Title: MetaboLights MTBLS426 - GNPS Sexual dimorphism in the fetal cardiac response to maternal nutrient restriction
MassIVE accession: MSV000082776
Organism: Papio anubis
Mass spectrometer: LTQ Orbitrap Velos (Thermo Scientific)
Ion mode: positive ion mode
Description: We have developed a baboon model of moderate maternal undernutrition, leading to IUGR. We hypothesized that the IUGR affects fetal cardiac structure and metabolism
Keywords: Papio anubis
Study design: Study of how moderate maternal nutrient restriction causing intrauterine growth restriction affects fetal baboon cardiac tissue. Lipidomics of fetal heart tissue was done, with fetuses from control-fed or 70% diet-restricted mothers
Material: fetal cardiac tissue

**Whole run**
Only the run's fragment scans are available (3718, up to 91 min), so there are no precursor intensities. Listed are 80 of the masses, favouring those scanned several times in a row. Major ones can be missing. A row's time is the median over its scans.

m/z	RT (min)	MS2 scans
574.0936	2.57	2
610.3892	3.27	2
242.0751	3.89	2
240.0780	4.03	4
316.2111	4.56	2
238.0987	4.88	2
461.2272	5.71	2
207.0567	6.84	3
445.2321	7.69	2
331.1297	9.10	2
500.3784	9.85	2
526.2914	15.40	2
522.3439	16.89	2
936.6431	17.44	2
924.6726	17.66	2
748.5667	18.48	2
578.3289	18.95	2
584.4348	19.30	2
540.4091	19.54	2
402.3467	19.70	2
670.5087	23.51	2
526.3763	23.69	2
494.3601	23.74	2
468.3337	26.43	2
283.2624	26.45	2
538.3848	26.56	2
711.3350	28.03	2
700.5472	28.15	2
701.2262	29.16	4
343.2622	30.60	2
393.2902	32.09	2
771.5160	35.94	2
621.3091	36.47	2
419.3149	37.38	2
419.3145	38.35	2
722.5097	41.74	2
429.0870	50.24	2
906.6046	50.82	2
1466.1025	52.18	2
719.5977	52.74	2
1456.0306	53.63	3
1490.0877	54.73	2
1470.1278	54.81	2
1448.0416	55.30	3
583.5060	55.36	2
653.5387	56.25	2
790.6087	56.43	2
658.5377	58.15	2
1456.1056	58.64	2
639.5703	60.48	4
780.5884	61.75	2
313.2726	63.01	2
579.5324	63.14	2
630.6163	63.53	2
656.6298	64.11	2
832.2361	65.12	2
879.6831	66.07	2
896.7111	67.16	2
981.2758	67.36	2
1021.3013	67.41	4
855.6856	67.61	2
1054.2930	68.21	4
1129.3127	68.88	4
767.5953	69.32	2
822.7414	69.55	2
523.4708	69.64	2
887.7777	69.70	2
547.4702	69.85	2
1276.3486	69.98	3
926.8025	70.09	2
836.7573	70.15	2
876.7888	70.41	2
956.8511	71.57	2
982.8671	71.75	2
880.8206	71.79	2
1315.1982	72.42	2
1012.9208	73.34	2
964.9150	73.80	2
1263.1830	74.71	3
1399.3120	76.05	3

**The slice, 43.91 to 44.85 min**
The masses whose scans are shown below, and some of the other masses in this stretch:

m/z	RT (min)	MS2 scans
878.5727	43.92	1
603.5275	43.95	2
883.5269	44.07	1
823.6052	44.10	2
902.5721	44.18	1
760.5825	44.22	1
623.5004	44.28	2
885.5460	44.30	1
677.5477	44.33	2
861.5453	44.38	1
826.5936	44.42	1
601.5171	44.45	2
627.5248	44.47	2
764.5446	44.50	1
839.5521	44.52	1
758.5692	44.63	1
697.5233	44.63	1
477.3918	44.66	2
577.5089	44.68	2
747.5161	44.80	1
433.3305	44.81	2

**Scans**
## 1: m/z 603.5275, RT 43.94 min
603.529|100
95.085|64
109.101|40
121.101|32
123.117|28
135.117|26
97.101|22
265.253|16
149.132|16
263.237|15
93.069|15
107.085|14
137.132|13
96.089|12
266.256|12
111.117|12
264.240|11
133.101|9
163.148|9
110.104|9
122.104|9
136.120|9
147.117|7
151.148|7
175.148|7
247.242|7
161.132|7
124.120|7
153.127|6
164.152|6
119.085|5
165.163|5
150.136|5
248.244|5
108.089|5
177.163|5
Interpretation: Fragments with one fitting formula: 165.163 C12H21+, 163.148 C12H19+, 161.132 C12H17+, 151.148 C11H19+, 149.132 C11H17+, 147.117 C11H15+, 137.132 C10H17+, 135.117 C10H15+, 133.101 C10H13+, 123.117 C9H15+, 121.101 C9H13+, 119.085 C9H11+, 111.117 C8H15+, 109.101 C8H13+, 107.085 C8H11+, 97.101 C7H13+, 95.085 C7H11+, 93.069 C7H9+. Tentative formulas, best first: C34H71N2O6+ 0.18.

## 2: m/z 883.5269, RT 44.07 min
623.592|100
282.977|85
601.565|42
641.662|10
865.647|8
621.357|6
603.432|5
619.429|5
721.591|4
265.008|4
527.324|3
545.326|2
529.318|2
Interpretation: Ion formula probably C45H81NaO13P+. This scan alone may not settle the call. (p = 0.67).
Peak formulas, by exact mass: 603.432 = C31H65NaO7P+

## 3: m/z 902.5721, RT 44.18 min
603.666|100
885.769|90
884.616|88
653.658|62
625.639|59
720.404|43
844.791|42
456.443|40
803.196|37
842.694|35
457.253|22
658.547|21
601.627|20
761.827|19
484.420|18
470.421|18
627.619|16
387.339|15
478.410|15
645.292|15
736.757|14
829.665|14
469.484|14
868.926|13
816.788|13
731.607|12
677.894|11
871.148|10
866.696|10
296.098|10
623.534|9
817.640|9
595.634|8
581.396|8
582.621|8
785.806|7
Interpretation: Ion formula probably C47H85NO13P+.

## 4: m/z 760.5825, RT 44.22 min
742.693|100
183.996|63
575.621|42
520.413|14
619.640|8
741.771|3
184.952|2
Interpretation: Ion formula probably C42H83NO8P+. This scan alone may not settle the call.

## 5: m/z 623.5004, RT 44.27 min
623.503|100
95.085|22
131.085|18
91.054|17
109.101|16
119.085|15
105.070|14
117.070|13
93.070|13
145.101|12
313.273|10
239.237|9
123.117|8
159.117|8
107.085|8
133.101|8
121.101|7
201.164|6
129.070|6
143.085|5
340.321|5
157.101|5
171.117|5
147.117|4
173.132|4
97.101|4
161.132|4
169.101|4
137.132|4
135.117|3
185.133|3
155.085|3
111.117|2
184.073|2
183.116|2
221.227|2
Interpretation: Likely formula C41H68O5 ([M+H-H2O]+, ion C41H67O4+). (p = 0.96). Class: Glycerolipids.
Peak formulas, by exact mass: 91.054 = C7H7+; 93.070 = C7H9+; 95.085 = C7H11+; 97.101 = C7H13+; 105.070 = C8H9+; 107.085 = C8H11+; 109.101 = C8H13+; 111.117 = C8H15+; 117.070 = C9H9+; 119.085 = C9H11+; 121.101 = C9H13+; 123.117 = C9H15+; 129.070 = C10H9+; 131.085 = C10H11+; 133.101 = C10H13+; 135.117 = C10H15+; 137.132 = C10H17+; 143.085 = C11H11+; 145.101 = C11H13+; 147.117 = C11H15+; 155.085 = C12H11+; 157.101 = C12H13+; 159.117 = C12H15+; 161.132 = C12H17+; 169.101 = C13H13+; 171.117 = C13H15+; 173.132 = C13H17+; 183.116 = C14H15+; 185.133 = C14H17+; 201.164 = C15H21+; 221.227 = C16H29+; 239.237 = C16H31O+; 313.273 = C19H37O3+; 623.503 = precursor

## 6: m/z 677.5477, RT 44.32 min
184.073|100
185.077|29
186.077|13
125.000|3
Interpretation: Likely inorganic or metal-containing ion. This scan alone may not settle the call. (p = 0.68)

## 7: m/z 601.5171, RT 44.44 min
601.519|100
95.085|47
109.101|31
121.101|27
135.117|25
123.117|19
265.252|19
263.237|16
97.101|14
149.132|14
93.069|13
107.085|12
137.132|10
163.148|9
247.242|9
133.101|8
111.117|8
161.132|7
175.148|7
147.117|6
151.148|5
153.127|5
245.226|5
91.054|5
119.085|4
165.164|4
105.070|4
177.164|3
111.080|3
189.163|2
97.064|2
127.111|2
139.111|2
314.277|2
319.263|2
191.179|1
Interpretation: Likely formula C39H70O5 ([M+H-H2O]+, ion C39H69O4+). (p = 0.84).
Peak formulas, by exact mass: 91.054 = C7H7+; 93.069 = C7H9+; 95.085 = C7H11+; 97.064 = C6H9O+; 97.101 = C7H13+; 105.070 = C8H9+; 107.085 = C8H11+; 109.101 = C8H13+; 111.080 = C7H11O+; 111.117 = C8H15+; 119.085 = C9H11+; 121.101 = C9H13+; 123.117 = C9H15+; 133.101 = C10H13+; 135.117 = C10H15+; 137.132 = C10H17+; 147.117 = C11H15+; 149.132 = C11H17+; 151.148 = C11H19+; 153.127 = C10H17O+; 161.132 = C12H17+; 163.148 = C12H19+; 165.164 = C12H21+; 175.148 = C13H19+; 177.164 = C13H21+; 189.163 = C14H21+; 245.226 = C18H29+; 247.242 = C18H31+; 263.237 = C18H31O+; 265.252 = C18H33O+; 601.519 = precursor

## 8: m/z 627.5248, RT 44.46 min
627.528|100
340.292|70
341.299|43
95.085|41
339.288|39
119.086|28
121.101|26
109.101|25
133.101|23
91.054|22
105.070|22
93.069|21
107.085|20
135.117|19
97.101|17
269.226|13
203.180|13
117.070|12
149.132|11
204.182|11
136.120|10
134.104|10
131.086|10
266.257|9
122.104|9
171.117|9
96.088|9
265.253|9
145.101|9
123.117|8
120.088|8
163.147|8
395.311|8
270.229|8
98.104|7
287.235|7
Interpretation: Fragments with one fitting formula: 171.117 C13H15+, 163.147 C12H19+, 149.132 C11H17+, 145.101 C11H13+, 135.117 C10H15+, 133.101 C10H13+, 131.086 C10H11+, 123.117 C9H15+, 121.101 C9H13+, 119.086 C9H11+, 117.070 C9H9+, 109.101 C8H13+, 107.085 C8H11+, 105.070 C8H9+, 97.101 C7H13+, 95.085 C7H11+, 93.069 C7H9+, 91.054 C7H7+. Often a marker: 91.054 (benzyl or tropylium); isomers are possible.

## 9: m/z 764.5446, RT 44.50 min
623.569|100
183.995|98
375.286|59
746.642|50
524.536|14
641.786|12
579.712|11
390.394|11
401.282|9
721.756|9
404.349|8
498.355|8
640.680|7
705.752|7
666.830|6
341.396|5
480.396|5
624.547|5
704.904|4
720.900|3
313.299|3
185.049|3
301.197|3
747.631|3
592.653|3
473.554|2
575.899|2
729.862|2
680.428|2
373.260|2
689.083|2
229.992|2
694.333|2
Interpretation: Ion formula probably C40H79NO10P+. This scan alone may not settle the call.

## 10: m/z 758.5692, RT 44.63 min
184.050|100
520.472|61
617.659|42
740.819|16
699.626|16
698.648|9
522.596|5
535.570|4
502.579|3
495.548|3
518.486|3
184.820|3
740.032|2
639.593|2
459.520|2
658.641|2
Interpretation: Tentatively the lipid PC 34:2 (C42H80NO8P, [M+H]+). (p = 0.55).
Peak formulas, by exact mass: 520.472 = C33H62NO3+; 522.596 = C36H76N+

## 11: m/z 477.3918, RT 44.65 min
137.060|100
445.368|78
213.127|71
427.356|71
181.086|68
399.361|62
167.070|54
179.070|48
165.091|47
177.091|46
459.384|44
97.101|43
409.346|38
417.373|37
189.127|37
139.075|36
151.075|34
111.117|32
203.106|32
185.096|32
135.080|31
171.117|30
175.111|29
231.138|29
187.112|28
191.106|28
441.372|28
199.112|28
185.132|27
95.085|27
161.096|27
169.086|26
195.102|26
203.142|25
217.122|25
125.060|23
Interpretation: Likely formula C30H52O4 ([M+H]+, ion C30H53O4+). (p = 0.92).
Possible structures for C30H52O4 [M+H]+ (probability): COC12OC(C)(CCCC(C)CCCC(C)CCCC(C)C)CCC1=C(C)C(=O)C1(C)OC12C (in silico) 0.08; CC(=O)C1(O)C(C)=C(C)C(=O)C12CCC(C)(CCCC(C)CCCCC(C)CCCC(C)C)O2 (in silico) 0.03; something else 0.89
Peak formulas, by exact mass: 95.085 = C7H11+; 97.101 = C7H13+; 111.117 = C8H15+; 125.060 = C7H9O2+; 135.080 = C9H11O+; 137.060 = C8H9O2+; 139.075 = C8H11O2+; 151.075 = C9H11O2+; 161.096 = C11H13O+; 165.091 = C10H13O2+; 167.070 = C9H11O3+; 169.086 = C9H13O3+; 171.117 = C13H15+; 175.111 = C12H15O+; 177.091 = C11H13O2+; 179.070 = C10H11O3+; 181.086 = C10H13O3+; 185.096 = C13H13O+; 185.132 = C14H17+; 187.112 = C13H15O+; 189.127 = C13H17O+; 191.106 = C12H15O2+; 195.102 = C11H15O3+; 199.112 = C14H15O+; 203.106 = C13H15O2+; 203.142 = C14H19O+; 213.127 = C15H17O+; 217.122 = C14H17O2+; 231.138 = C15H19O2+; 399.361 = C28H47O+ (C2H6O3 lost); 409.346 = C29H45O+; 417.373 = C28H49O2+ (C2H4O2 lost); 427.356 = C29H47O2+; 441.372 = C30H49O2+ (2 H2O lost); 445.368 = C29H49O3+ (CH4O lost); 459.384 = C30H51O3+ (H2O lost)

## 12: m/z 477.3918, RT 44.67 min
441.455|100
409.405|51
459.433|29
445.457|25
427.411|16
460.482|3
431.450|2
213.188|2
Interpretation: Composition C30H53O4+; not identified further. This scan alone may not settle the call. Much of the strong signal is not assigned to this ion.

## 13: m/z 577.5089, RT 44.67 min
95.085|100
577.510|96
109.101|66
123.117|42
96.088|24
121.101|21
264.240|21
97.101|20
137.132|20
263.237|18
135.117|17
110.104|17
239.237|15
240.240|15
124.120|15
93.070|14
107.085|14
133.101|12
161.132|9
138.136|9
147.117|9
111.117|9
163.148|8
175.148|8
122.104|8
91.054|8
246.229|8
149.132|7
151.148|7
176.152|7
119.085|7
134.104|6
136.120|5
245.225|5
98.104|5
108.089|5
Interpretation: Fragments with one fitting formula: 163.148 C12H19+, 161.132 C12H17+, 151.148 C11H19+, 149.132 C11H17+, 147.117 C11H15+, 137.132 C10H17+, 135.117 C10H15+, 133.101 C10H13+, 123.117 C9H15+, 121.101 C9H13+, 119.085 C9H11+, 111.117 C8H15+, 109.101 C8H13+, 107.085 C8H11+, 97.101 C7H13+, 95.085 C7H11+, 93.070 C7H9+, 91.054 C7H7+. Tentative formulas, best first: C37H70O2P+ 0.77.

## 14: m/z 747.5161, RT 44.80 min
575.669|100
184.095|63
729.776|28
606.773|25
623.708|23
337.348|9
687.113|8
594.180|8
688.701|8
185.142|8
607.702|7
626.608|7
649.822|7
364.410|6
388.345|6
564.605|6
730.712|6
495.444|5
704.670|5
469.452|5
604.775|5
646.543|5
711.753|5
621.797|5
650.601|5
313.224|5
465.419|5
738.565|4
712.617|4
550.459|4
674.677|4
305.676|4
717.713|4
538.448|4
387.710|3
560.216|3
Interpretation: Ion formula probably C40H76O10P+. This ion alone may not settle the call. Much of the strong signal is not assigned to this ion.

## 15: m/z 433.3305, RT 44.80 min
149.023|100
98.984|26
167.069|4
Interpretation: [M+H]+ of C27H44O4; a weak lead is 2-O-(6-methylheptyl) 1-O-undecyl benzene-1,2-dicarboxylate, CCCCCCCCCCCOC(=O)c1ccccc1C(=O)OCCCCCC(C)C or something close to it. (p = 0.51). Class: Benzene and substituted derivatives.
Peak formulas, by exact mass: 149.023 = C8H5O3+; 167.069 = C9H11O3+

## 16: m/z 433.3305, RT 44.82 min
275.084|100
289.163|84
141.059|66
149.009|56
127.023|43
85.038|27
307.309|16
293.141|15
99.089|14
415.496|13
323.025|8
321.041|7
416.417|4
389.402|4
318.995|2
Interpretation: Ion formula probably C27H45O4+. This scan alone may not settle the call. Much of the strong signal is not assigned to this ion.

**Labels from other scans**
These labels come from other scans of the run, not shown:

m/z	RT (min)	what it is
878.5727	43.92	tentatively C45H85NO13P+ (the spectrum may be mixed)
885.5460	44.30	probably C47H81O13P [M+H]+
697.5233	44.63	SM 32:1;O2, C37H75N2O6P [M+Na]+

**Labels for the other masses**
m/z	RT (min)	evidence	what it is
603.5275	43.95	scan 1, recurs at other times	not assigned (perhaps background, or a peak's tail)
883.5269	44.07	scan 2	tentatively C45H81NaO13P+
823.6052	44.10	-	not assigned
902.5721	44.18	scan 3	tentatively C47H85NO13P+
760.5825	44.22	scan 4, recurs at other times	tentatively C42H83NO8P+ (perhaps background, or a peak's tail)
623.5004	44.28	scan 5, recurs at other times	probably C41H68O5 [M+H-H2O]+ (perhaps background, or a peak's tail)
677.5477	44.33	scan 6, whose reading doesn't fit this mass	not assigned
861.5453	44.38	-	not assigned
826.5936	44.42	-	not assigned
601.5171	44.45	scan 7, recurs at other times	probably C39H70O5 [M+H-H2O]+ (perhaps background, or a peak's tail)
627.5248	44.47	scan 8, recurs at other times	not assigned (perhaps background, or a peak's tail)
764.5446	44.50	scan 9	tentatively C40H79NO10P+
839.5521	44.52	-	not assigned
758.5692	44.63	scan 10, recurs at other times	tentatively PC 34:2, C42H80NO8P [M+H]+ (perhaps background, or a peak's tail)
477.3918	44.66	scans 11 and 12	probably C30H52O4 [M+H]+
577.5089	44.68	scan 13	not assigned
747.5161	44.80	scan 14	tentatively C40H76O10P+ (the spectrum may be mixed)
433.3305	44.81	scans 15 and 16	tentatively 2-O-(6-methylheptyl) 1-O-undecyl benzene-1,2-dicarboxylate or an isomer, C27H44O4 [M+H]+, usually a lab contaminant